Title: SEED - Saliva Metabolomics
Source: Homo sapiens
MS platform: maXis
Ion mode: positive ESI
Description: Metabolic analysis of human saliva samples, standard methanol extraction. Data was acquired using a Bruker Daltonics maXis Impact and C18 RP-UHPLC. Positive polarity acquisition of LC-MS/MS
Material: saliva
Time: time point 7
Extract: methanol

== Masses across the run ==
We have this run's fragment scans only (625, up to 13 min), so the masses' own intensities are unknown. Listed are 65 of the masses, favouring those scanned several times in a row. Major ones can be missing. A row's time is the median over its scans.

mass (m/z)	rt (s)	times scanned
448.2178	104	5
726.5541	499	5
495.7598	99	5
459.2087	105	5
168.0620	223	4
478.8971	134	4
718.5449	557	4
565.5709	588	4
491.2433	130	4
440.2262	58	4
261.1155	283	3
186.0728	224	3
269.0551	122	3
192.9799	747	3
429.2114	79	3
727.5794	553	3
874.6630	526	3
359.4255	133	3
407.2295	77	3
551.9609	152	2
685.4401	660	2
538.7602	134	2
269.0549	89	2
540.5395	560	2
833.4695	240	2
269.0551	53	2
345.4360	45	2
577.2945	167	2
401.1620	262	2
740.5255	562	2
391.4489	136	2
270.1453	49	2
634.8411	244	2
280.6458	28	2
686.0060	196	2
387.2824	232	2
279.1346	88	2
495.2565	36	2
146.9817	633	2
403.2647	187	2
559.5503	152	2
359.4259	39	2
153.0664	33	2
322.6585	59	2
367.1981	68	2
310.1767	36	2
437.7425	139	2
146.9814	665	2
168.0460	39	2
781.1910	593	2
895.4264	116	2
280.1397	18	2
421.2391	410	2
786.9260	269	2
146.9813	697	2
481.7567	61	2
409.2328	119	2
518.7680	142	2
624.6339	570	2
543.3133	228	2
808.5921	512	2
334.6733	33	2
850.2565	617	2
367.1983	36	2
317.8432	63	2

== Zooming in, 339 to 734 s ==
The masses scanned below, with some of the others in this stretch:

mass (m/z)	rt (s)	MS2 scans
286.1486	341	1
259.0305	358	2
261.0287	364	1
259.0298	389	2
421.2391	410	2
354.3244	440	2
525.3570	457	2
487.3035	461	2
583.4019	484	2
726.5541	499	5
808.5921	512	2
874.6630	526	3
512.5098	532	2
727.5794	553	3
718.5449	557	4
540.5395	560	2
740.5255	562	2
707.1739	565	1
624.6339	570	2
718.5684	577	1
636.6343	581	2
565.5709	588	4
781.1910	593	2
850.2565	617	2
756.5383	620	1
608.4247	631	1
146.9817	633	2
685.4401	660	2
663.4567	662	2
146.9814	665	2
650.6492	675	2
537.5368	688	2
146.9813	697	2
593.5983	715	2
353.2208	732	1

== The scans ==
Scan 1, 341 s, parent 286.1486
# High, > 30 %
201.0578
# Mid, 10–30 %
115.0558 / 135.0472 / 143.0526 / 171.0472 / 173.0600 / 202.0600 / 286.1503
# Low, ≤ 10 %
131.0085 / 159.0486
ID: Ranked ion formulas (unconfirmed): C14H24NO3S+, score 0.62. The first would be C14H23NO3S as [M+H]+. If C14H24NO3S+: fragments: 201.0578 C9H13O3S+, 171.0472 C8H11O2S+, 159.0486 C7H11O2S+, 143.0526 C7H11OS+, 135.0472 C5H11O2S+, 115.0558 C9H7+.

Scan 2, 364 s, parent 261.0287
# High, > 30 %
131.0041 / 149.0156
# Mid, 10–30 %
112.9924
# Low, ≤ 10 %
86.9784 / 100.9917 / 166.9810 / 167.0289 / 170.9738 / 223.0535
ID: Ranked ion formulas (unconfirmed): C7H9N4O5S+, score 0.12.

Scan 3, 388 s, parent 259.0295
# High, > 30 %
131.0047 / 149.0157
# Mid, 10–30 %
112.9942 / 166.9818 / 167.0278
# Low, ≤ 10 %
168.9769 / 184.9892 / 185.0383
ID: Likely metal adduct ion.

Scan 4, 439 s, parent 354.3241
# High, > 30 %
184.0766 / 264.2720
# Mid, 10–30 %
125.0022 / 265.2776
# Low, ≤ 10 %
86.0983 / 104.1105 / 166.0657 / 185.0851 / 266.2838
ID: No annotation.

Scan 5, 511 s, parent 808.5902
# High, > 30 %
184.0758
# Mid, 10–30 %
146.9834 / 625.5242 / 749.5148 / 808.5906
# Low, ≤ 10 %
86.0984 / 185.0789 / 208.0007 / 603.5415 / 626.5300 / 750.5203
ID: Tentative composition C44H84NNaO8P+. Another ion of the same compound would help confirm this.
Peak formulas, by exact mass: 184.0758 C12H10NO+; 603.5415 C39H71O4+; 749.5148 C41H75NaO8P+ (C3H9N lost); 808.5906 C44H84NNaO8P+ (precursor)

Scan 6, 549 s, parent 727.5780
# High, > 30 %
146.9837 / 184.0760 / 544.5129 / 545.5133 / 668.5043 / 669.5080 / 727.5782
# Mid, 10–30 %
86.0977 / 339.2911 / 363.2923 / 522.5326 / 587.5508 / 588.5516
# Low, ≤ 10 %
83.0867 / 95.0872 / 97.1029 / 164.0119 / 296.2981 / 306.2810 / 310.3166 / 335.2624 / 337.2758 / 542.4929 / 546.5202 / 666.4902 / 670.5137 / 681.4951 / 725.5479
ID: Ion C39H81N2NaO6P+, likely [M+Na]+ of C39H81N2O6P; structure open. This scan alone may not settle the call.
Peak formulas, by exact mass: 83.0867 C6H11+; 86.0977 C5H12N+; 95.0872 C7H11+; 97.1029 C7H13+; 184.0760 C12H10NO+; 296.2981 C19H38NO+; 306.2810 C20H36NO+; 588.5516 C35H75NO3P+; 668.5043 C36H72NNaO6P+ (C3H9N lost); 727.5782 C39H81N2NaO6P+ (precursor)

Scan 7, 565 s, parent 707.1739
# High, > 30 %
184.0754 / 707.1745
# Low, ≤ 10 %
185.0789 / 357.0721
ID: Likely siloxane background ion. This scan alone may not settle the call.

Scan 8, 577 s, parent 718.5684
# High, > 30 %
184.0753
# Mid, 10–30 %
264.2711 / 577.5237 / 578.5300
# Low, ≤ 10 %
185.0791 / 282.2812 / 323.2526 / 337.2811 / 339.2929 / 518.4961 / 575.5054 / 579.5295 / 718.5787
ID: Ion C40H81NO7P+, likely [M+H]+ of C40H80NO7P; structure open. Class: Glycerophospholipids.
Peak formulas, by exact mass: 264.2711 C18H34N+; 282.2812 C18H36NO+; 575.5054 C37H67O4+; 577.5237 C37H69O4+; 718.5787 C40H81NO7P+ (precursor)

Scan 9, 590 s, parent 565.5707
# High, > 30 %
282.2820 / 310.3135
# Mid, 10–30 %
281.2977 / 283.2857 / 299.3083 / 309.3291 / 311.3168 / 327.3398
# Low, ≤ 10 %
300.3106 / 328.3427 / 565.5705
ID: [M+H]+ of C36H72N2O2; probably N-[2-(hexadecanoylamino)ethyl]octadecanamide, CCCCCCCCCCCCCCCCCC(=O)NCCNC(=O)CCCCCCCCCCCCCCC or a near isomer. Class: Fatty Acyls.
Peak formulas, by exact mass: 281.2977 C18H37N2+; 282.2820 C18H36NO+; 299.3083 C18H39N2O+; 309.3291 C20H41N2+; 310.3135 C20H40NO+; 327.3398 C20H43N2O+; 565.5705 C36H73N2O2+ (precursor)

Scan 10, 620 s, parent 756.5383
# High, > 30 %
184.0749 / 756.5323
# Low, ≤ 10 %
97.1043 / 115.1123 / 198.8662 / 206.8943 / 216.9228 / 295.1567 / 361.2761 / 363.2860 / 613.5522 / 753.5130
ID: Ranked ion formulas (unconfirmed): C43H75NNaO8+, score 0.13.

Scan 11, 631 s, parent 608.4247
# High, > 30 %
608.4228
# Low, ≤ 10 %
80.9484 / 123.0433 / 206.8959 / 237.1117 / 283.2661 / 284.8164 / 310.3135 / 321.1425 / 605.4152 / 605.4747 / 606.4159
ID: Tentative composition C36H60NNaO3P+. Another ion of the same compound would help confirm this.

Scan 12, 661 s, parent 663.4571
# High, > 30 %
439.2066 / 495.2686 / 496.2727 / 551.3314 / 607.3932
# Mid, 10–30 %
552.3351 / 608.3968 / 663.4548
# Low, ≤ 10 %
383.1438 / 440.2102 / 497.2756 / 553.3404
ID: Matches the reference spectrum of Tris(2,4-di-tert-butylphenyl)phosphate. Formula C42H63O4P, ion [M+H]+, structure C(C)(C)(C)c1ccc(OP(=O)(Oc2ccc(C(C)(C)C)cc2C(C)(C)C)Oc2ccc(C(C)(C)C)cc2C(C)(C)C)c(C(C)(C)C)c1. Belongs to Organic acids and derivatives > Organic phosphoric acids and derivatives.
Peak formulas, by exact mass: 383.1438 C22H24O4P+; 439.2066 C26H32O4P+; 495.2686 C30H40O4P+; 551.3314 C34H48O4P+; 607.3932 C38H56O4P+ (C4H8 lost); 663.4548 C42H64O4P+ (precursor)

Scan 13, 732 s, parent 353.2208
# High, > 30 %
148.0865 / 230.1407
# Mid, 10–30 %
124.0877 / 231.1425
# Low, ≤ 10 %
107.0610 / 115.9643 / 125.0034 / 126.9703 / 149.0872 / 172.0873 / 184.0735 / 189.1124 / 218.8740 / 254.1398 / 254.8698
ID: Reads as magnesium adduct ion (MgC13H35N3O4S+). This scan alone may not settle the call.

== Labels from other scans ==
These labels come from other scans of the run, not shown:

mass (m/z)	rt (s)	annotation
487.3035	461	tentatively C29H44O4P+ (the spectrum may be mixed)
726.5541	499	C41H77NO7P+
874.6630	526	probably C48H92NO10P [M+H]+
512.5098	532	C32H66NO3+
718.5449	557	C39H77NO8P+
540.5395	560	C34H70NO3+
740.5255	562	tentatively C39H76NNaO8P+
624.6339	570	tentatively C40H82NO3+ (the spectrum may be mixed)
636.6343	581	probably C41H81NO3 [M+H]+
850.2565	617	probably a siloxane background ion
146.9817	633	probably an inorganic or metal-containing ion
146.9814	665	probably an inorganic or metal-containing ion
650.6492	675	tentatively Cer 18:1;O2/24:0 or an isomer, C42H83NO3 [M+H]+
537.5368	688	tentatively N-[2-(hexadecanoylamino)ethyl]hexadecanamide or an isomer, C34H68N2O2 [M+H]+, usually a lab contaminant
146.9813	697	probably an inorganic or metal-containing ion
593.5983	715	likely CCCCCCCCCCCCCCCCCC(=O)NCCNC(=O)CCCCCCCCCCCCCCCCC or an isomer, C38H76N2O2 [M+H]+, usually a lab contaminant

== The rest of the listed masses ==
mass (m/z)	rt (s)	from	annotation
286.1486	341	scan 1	unknown
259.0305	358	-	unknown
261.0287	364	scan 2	unknown
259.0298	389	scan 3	probably a metal adduct ion
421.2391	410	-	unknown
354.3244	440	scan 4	unknown
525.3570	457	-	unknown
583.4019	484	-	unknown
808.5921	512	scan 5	tentatively C44H84NNaO8P+
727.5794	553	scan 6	probably C39H81N2O6P [M+Na]+
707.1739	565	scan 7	probably a siloxane background ion
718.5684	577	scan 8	probably C40H80NO7P [M+H]+
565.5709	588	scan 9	likely N-[2-(hexadecanoylamino)ethyl]octadecanamide or an isomer, C36H72N2O2 [M+H]+, usually a lab contaminant
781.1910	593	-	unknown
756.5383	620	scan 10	unknown
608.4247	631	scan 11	tentatively C36H60NNaO3P+
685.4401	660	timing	probably [M+Na]+ of the molecule that gives 663.4567 (putatively Tris(2,4-di-tert-butylphenyl)phosphate), usually a lab contaminant
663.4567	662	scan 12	putatively Tris(2,4-di-tert-butylphenyl)phosphate, C42H63O4P [M+H]+, usually a lab contaminant
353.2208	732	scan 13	probably a magnesium adduct ion

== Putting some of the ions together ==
- At 662 s, 2 masses probably come from one molecule, putatively Tris(2,4-di-tert-butylphenyl)phosphate (C42H63O4P), usually a lab contaminant: 663.4567 [M+H]+ and 685.4401 [M+Na]+.